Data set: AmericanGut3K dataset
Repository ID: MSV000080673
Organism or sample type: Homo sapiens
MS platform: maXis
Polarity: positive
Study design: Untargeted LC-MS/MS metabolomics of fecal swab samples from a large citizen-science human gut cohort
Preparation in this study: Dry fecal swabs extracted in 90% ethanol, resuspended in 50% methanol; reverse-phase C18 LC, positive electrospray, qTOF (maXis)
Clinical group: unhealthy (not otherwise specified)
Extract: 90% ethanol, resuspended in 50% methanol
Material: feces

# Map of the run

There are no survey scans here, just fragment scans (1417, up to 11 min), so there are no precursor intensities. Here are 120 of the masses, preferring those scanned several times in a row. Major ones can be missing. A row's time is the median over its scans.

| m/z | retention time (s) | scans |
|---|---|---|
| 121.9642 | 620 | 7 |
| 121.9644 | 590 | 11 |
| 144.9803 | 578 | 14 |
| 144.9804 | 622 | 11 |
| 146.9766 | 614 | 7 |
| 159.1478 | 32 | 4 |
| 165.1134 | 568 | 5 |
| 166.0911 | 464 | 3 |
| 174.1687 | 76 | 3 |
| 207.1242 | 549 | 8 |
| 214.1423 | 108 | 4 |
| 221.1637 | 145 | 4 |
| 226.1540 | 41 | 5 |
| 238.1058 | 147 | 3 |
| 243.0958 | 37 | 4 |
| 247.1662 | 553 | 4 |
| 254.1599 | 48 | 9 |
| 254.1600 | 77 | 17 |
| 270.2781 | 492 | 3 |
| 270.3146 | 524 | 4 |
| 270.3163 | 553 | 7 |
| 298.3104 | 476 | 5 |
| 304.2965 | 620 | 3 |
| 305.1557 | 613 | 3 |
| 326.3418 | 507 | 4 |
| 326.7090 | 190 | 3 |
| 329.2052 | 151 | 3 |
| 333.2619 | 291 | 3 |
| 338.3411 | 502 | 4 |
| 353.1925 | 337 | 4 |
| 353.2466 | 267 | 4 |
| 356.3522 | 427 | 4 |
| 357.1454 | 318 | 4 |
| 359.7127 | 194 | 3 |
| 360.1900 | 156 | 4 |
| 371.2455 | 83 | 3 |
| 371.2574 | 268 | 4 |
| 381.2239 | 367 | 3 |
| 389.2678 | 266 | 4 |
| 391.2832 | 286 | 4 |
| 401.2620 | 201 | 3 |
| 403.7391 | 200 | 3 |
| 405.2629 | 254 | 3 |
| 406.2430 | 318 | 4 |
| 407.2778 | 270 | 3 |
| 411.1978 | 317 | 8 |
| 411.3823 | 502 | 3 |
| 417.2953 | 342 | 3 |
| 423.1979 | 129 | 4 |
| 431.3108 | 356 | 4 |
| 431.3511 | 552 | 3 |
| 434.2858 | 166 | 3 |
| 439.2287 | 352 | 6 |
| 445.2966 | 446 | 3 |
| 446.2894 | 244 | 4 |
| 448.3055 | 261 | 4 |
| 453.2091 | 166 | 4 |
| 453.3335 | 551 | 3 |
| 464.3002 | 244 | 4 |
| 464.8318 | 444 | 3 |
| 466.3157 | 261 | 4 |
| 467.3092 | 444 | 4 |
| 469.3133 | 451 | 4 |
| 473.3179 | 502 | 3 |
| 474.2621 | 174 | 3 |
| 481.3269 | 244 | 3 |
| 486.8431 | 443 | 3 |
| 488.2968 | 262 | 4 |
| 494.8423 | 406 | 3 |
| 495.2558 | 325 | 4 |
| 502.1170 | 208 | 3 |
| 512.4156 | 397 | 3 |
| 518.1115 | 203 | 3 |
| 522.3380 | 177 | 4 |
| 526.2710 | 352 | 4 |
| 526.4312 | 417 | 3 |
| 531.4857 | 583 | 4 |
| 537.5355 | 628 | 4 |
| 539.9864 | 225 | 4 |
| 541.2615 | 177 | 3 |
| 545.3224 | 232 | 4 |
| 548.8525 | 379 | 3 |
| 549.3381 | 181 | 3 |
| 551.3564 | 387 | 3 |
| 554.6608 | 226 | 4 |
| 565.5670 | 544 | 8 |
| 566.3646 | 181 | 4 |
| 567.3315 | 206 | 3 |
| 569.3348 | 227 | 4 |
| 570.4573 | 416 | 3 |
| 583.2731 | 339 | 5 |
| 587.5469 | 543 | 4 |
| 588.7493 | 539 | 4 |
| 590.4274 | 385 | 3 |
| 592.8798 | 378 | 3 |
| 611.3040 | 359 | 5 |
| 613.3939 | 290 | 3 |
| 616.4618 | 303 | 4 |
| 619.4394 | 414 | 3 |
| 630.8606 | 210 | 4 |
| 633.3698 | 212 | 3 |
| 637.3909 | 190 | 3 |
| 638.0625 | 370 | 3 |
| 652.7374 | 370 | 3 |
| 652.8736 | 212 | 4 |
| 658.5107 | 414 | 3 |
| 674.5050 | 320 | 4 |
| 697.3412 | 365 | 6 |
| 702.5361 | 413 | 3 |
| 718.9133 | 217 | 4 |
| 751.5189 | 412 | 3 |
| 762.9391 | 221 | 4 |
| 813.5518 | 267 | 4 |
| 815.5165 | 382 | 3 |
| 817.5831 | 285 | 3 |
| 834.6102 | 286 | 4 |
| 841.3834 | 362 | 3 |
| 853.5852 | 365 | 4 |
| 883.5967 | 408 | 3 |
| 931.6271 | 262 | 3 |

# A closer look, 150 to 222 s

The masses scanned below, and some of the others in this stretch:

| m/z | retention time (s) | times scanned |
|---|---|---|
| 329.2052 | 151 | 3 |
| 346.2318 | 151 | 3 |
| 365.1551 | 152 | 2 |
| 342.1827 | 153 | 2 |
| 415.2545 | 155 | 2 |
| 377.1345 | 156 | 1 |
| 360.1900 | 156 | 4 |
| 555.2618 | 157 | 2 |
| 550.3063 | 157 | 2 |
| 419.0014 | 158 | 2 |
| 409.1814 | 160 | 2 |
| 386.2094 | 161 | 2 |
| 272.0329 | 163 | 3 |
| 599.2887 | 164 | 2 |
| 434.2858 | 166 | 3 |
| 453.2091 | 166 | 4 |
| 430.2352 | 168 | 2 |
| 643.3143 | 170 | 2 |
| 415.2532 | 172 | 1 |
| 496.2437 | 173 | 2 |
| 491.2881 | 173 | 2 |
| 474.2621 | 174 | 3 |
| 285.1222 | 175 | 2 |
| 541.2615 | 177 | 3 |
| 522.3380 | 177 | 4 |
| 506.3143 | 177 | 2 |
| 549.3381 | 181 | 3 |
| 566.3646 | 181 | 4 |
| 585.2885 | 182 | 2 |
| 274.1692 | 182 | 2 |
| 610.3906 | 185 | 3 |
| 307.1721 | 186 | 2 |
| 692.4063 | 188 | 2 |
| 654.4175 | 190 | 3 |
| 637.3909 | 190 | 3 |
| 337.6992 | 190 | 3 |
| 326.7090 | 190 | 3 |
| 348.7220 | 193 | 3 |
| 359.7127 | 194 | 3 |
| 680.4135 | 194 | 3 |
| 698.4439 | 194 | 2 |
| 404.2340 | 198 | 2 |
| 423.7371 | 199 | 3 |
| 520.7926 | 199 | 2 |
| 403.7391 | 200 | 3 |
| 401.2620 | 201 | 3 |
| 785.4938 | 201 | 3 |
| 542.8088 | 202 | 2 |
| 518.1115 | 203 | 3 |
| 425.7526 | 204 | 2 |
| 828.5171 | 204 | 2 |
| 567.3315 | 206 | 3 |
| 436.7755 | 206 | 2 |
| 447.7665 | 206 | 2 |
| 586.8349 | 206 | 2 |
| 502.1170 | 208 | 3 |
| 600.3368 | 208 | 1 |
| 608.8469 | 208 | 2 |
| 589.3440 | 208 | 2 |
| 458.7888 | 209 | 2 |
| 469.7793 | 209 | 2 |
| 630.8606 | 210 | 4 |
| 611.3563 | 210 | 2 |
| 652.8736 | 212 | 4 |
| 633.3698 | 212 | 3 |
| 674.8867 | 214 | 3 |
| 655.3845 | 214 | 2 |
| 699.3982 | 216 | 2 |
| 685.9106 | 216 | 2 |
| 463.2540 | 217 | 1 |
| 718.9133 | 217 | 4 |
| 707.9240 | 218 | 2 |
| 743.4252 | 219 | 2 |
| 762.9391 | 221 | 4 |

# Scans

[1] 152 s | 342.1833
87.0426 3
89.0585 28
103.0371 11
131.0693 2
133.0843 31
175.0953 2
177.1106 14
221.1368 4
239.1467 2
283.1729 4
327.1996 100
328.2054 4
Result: Probably not a sample metabolite as such: magnesium adduct ion, MgC18H28N3S+.

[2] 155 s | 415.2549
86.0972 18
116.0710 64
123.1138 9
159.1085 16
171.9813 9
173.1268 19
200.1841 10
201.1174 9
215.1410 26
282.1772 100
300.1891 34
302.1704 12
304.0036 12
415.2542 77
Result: Fragments with one fitting formula: 116.0710 C5H10NO2+, 86.0972 C5H12N+. Possible markers: 86.0972 (leucine or isoleucine immonium).

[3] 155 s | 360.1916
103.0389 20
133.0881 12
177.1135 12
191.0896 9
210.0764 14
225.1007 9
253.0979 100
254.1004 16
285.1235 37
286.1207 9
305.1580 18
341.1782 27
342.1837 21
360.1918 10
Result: Fragments with one fitting formula: 103.0389 C4H7O3+.

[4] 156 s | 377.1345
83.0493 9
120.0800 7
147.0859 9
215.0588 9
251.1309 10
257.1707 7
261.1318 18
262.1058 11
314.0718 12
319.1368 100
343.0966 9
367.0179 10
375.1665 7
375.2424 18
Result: Fragments with one fitting formula: 120.0800 C8H10N+, 83.0493 C5H7O+.

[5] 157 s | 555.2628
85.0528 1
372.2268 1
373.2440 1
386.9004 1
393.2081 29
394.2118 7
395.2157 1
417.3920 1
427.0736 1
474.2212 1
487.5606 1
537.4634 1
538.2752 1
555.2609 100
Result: Likely formula C22H44O14 ([M+Na]+, ion C22H44NaO14+). Class: Organooxygen compounds. This ion alone may not settle the call.
Peak formulas, by exact mass: 555.2609 C22H44NaO14+ (precursor) | 393.2081 C16H34NaO9+

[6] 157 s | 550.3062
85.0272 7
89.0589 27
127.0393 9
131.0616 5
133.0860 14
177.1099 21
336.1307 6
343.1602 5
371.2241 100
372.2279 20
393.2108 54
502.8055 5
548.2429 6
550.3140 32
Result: Appears at about the same time as scan 5, and the two masses fit one molecule, C22H44O14, as [M+Na]+ there and [M+NH4]+ here. So this ion is probably C22H48NO14+.

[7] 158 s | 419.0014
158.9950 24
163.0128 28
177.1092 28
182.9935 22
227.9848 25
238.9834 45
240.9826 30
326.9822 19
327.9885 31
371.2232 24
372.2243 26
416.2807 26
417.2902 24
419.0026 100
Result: Tentative composition C12H19Cl3NaO8+. This scan alone may not settle the call.

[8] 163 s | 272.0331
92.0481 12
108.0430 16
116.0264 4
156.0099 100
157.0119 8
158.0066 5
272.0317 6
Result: Tentative composition C9H11N4O2S2+. The selected precursor is its M+1 isotope peak.

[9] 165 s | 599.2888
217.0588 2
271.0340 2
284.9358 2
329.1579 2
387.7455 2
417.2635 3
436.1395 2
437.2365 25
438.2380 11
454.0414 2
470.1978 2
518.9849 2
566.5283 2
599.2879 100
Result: Likely formula C24H48O15 ([M+Na]+, ion C24H48NaO15+). Class: Organooxygen compounds. This ion alone may not settle the call.

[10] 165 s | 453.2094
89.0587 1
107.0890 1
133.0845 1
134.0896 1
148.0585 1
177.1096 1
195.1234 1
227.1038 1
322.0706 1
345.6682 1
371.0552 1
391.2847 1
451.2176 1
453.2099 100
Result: Tentative composition C24H31F2O6+. This scan alone may not settle the call.

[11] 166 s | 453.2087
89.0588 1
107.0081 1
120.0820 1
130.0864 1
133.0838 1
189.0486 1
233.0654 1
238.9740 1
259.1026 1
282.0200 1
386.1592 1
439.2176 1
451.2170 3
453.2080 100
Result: Fragments with one fitting formula: 130.0864 C6H12NO2+, 89.0588 C4H9O2+. Possible markers: 89.0588 (polyethylene glycol unit).

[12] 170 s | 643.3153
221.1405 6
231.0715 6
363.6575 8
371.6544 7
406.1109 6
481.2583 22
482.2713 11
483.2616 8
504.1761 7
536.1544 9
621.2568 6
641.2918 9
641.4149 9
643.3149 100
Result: Tentative composition C26H52NaO16+. This scan alone may not settle the call.

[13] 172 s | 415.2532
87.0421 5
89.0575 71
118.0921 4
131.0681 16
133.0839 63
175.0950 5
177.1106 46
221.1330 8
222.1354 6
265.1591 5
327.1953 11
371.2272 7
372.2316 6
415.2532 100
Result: Tentative composition C18H39O10+. Possibly formed in the source. Some main peaks are unassigned, so the spectrum may be mixed.

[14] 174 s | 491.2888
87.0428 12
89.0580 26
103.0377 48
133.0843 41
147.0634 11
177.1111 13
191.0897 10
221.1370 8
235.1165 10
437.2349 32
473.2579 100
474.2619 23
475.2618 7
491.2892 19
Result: Tentative composition C28H44O5P+. The call may need more than this one scan. Some main peaks are unassigned, so the spectrum may be mixed.

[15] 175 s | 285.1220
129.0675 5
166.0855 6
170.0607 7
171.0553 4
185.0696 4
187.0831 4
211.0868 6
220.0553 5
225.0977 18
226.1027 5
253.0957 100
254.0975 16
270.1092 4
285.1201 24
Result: Likely formula C16H16N2O3 ([M+H]+, ion C16H17N2O3+).
Peak formulas, by exact mass: 285.1201 C16H17N2O3+ (precursor) | 253.0957 C15H13N2O2+ (CH4O lost) | 211.0868 C13H11N2O+ (C3H6O2 lost) | 185.0696 C11H9N2O+ | 171.0553 C10H7N2O+ | 170.0607 C11H8NO+ | 166.0855 C9H12NO2+

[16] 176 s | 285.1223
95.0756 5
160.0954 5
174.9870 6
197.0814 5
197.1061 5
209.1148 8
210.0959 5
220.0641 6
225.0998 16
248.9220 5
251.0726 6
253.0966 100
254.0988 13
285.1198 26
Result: Tentative composition C16H17N2O3+.
Peak formulas, by exact mass: 285.1198 C16H17N2O3+ (precursor) | 253.0966 C15H13N2O2+ (CH4O lost) | 197.1061 C13H13N2+ (C3H4O3 lost)

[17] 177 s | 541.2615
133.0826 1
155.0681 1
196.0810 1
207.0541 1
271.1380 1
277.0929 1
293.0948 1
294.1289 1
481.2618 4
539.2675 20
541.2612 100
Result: Tentative composition C22H46KO12+. This scan alone may not settle the call.

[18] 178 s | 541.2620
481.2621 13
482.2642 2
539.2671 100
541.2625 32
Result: Tentative composition C22H46KO12+. This scan alone may not settle the call. Some main peaks are unassigned, so the spectrum may be mixed.

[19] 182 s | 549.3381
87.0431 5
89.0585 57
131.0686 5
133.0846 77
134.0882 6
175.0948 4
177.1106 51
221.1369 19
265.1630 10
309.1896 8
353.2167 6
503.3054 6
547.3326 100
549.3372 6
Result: Fragments with one fitting formula: 89.0585 C4H9O2+, 87.0431 C4H7O2+. Possible markers: 89.0585 (polyethylene glycol unit).

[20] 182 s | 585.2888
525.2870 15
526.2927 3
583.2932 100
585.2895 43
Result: Tentative composition C24H50KO13+. This scan alone may not settle the call. Some main peaks are unassigned, so the spectrum may be mixed.

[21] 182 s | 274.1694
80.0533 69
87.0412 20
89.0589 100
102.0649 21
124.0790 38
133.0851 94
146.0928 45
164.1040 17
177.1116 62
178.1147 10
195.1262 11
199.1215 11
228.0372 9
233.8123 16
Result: Unknown.

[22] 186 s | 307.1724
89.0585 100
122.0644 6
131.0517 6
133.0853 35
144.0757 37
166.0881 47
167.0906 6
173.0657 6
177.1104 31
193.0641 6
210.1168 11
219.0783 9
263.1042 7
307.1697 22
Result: Fragments with one fitting formula: 144.0757 C5H10N3O2+, 89.0585 C4H9O2+. Possible markers: 89.0585 (polyethylene glycol unit).

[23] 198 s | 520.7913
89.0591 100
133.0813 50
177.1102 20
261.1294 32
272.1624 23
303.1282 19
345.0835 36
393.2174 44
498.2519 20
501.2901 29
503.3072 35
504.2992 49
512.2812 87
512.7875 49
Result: Fragments with one fitting formula: 89.0591 C4H9O2+. Possible markers: 89.0591 (polyethylene glycol unit).

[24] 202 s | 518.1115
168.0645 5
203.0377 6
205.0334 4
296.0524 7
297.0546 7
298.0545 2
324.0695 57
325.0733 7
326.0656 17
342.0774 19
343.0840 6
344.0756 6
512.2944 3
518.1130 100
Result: Tentatively 1-hydroxymidazolam beta-glucuronide, O=C(O)C1OC(OCc2ncc3n2-c2ccc(Cl)cc2C(c2ccccc2F)=NC3)C(O)C(O)C1O or a related isomer (C24H21ClFN3O7, [M+H]+). Class: Benzodiazepines.
Peak formulas, by exact mass: 518.1130 C24H22ClFN3O7+ (precursor) | 344.0756 C17H14NO7+ | 324.0695 C18H12ClFN3+ | 298.0545 C16H10ClFN3+ | 205.0334 C7H9O7+ | 168.0645 C8H10NO3+

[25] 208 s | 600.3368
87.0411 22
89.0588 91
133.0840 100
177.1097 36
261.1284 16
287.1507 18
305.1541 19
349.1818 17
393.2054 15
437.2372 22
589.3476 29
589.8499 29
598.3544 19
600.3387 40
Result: Fragments with one fitting formula: 89.0588 C4H9O2+. Possible markers: 89.0588 (polyethylene glycol unit).

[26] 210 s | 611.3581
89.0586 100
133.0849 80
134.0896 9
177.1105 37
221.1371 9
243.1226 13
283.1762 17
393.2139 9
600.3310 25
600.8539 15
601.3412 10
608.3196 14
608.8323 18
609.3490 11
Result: Tentative composition C34H52NaO8+. This scan alone may not settle the call.
Peak formulas, by exact mass: 283.1762 C12H27O7+ | 243.1226 C12H19O5+

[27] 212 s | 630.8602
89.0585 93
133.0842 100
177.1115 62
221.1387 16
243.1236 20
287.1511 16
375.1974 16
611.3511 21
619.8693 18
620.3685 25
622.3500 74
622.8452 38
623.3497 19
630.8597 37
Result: Fragments with one fitting formula: 89.0585 C4H9O2+. Possible markers: 89.0585 (polyethylene glycol unit).

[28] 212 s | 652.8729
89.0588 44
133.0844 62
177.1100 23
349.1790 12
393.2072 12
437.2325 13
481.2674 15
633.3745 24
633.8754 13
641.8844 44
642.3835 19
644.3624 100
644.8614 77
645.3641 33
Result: Fragments with one fitting formula: 89.0588 C4H9O2+. Possible markers: 89.0588 (polyethylene glycol unit).

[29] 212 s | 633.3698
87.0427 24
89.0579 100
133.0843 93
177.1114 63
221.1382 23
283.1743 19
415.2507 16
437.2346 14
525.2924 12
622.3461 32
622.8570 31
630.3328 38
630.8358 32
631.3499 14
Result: Tentative composition C28H57O15+. This scan alone may not settle the call.

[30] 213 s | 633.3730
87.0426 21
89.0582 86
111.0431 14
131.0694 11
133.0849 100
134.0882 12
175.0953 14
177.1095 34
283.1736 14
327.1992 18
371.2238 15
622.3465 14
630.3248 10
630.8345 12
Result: Tentative composition C28H57O15+. This scan alone may not settle the call.

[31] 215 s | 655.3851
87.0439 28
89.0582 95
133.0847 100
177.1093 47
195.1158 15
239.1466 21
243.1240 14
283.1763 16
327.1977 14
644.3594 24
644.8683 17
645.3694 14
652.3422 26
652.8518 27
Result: Tentative composition C31H59O14+. This scan alone may not settle the call.

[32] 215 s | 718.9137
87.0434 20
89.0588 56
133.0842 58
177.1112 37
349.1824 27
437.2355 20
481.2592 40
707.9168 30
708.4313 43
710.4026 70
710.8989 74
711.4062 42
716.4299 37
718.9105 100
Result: Fragments with one fitting formula: 89.0588 C4H9O2+, 87.0434 C4H7O2+. Possible markers: 89.0588 (polyethylene glycol unit).

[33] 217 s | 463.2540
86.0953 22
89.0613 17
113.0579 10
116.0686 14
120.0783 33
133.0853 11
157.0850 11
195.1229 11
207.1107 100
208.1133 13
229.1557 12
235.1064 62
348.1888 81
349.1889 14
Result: Likely formula C23H34N4O6 ([M+H]+, ion C23H35N4O6+). This scan alone may not settle the call.
Candidates for C23H34N4O6 [M+H]+, with the chance of each: CCC(C)C(NC(=O)C(Cc1ccccc1)NC(=O)C(N)CO)C(=O)N1CCCC1C(=O)O (in silico) 5% | CC(C)CC(NC(=O)C(Cc1ccccc1)NC(=O)C(N)CO)C(=O)N1CCCC1C(=O)O (in silico) 5% | other 90%
Peak formulas, by exact mass: 349.1889 C22H25N2O2+ | 348.1888 C18H26N3O4+ | 235.1064 C12H15N2O3+ | 229.1557 C11H21N2O3+ | 157.0850 C8H13O3+ | 86.0953 C5H12N+

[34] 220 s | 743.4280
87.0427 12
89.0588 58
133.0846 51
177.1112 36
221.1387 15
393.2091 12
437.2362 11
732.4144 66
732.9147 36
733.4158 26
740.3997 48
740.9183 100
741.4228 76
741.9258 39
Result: Fragments with one fitting formula: 89.0588 C4H9O2+. Possible markers: 89.0588 (polyethylene glycol unit).

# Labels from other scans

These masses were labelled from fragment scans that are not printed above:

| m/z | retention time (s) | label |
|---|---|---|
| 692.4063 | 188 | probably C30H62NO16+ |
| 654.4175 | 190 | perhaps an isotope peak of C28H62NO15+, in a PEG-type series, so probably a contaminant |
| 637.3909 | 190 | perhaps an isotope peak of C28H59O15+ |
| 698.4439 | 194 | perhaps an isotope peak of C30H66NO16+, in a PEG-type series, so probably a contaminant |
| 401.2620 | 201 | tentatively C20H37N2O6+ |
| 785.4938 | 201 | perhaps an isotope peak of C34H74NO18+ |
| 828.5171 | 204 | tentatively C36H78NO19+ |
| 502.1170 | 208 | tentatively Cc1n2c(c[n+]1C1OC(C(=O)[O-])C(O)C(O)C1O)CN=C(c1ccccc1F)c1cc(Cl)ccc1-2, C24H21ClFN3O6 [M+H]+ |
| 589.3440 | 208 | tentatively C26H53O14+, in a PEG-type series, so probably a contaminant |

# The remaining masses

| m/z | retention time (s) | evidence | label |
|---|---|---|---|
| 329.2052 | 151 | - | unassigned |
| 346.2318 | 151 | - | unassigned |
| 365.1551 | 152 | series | probably an ethoxylated polymer, one of a series with steps of C2H4O |
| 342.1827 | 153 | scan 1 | probably a magnesium adduct ion, in a PEG-type series, so probably a contaminant |
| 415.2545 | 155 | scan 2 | unassigned |
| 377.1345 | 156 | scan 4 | unassigned |
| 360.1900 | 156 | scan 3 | unassigned |
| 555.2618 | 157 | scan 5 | probably C22H44O14 [M+Na]+, in a PEG-type series, so probably a contaminant |
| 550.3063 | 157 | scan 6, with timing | probably [M+NH4]+ of the molecule that gives 555.2618 (C22H44O14), in a PEG-type series, so probably a contaminant |
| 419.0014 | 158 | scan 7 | tentatively C12H19Cl3NaO8+ |
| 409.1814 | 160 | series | probably an ethoxylated polymer, one of a series with steps of C2H4O |
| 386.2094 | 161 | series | probably an ethoxylated polymer, one of a series with steps of C2H4O |
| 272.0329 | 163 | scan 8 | perhaps an isotope peak of C9H11N4O2S2+ |
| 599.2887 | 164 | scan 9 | probably C24H48O15 [M+Na]+, in a PEG-type series, so probably a contaminant |
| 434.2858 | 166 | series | probably an ethoxylated polymer, one of a series with steps of C2H4O |
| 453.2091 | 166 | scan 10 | tentatively C24H31F2O6+, in a PEG-type series, so probably a contaminant |
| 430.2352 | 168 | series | probably an ethoxylated polymer, one of a series with steps of C2H4O |
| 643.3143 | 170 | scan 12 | tentatively C26H52NaO16+, in a PEG-type series, so probably a contaminant |
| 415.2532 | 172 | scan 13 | tentatively C18H39O10+ (the spectrum may be mixed) |
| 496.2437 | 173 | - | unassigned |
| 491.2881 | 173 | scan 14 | tentatively C28H44O5P+ (the spectrum may be mixed) |
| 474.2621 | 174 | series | probably an ethoxylated polymer, one of a series with steps of C2H4O |
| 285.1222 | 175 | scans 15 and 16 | probably C16H16N2O3 [M+H]+ |
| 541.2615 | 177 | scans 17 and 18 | tentatively C22H46KO12+, in a PEG-type series, so probably a contaminant |
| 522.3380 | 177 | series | probably an ethoxylated polymer, one of a series with steps of C2H4O |
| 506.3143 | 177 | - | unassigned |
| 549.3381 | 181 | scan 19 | unassigned |
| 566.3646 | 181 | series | probably an ethoxylated polymer, one of a series with steps of C2H4O |
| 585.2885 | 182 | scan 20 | tentatively C24H50KO13+ (the spectrum may be mixed), in a PEG-type series, so probably a contaminant |
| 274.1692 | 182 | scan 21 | unassigned |
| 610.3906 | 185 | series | probably an ethoxylated polymer, one of a series with steps of C2H4O |
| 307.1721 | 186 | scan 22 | unassigned |
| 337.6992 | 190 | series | probably an ethoxylated polymer, one of a series with steps of C2H4O |
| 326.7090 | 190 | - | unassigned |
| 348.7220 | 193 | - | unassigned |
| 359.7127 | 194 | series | probably an ethoxylated polymer, one of a series with steps of C2H4O |
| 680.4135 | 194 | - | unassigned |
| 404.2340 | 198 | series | probably an ethoxylated polymer, one of a series with steps of C2H4O |
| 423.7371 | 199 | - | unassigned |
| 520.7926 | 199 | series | probably an ethoxylated polymer, one of a series with steps of C2H4O |
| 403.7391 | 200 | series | probably an ethoxylated polymer, one of a series with steps of C2H4O |
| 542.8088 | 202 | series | probably an ethoxylated polymer, one of a series with steps of C2H4O |
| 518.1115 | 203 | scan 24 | tentatively 1-hydroxymidazolam beta-glucuronide or an isomer, C24H21ClFN3O7 [M+H]+ |
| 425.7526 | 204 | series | probably an ethoxylated polymer, one of a series with steps of C2H4O |
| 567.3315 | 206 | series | probably an ethoxylated polymer, one of a series with steps of C2H4O |
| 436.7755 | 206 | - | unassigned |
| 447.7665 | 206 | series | probably an ethoxylated polymer, one of a series with steps of C2H4O |
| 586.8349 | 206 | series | probably an ethoxylated polymer, one of a series with steps of C2H4O |
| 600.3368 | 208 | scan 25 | unassigned |
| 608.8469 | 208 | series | probably an ethoxylated polymer, one of a series with steps of C2H4O |
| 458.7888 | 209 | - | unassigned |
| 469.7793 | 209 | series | probably an ethoxylated polymer, one of a series with steps of C2H4O |
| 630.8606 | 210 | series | probably an ethoxylated polymer, one of a series with steps of C2H4O |
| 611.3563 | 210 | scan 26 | tentatively C34H52NaO8+, in a PEG-type series, so probably a contaminant |
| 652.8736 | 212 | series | probably an ethoxylated polymer, one of a series with steps of C2H4O |
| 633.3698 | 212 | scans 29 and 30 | tentatively C28H57O15+, in a PEG-type series, so probably a contaminant |
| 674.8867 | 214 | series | probably an ethoxylated polymer, one of a series with steps of C2H4O |
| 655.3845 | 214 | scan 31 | tentatively C31H59O14+, in a PEG-type series, so probably a contaminant |
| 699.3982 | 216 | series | probably an ethoxylated polymer, one of a series with steps of C2H4O |
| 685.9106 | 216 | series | probably an ethoxylated polymer, one of a series with steps of C2H4O |
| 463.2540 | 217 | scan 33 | probably C23H34N4O6 [M+H]+ |
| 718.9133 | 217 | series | probably an ethoxylated polymer, one of a series with steps of C2H4O |
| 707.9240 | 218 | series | probably an ethoxylated polymer, one of a series with steps of C2H4O |
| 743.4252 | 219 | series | probably an ethoxylated polymer, one of a series with steps of C2H4O |
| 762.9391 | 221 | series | probably an ethoxylated polymer, one of a series with steps of C2H4O |

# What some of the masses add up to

- At 157 s, 2 masses probably come from one molecule, C22H44O14, in a PEG-type series, so probably a contaminant: 555.2618 [M+Na]+ and 550.3063 [M+NH4]+.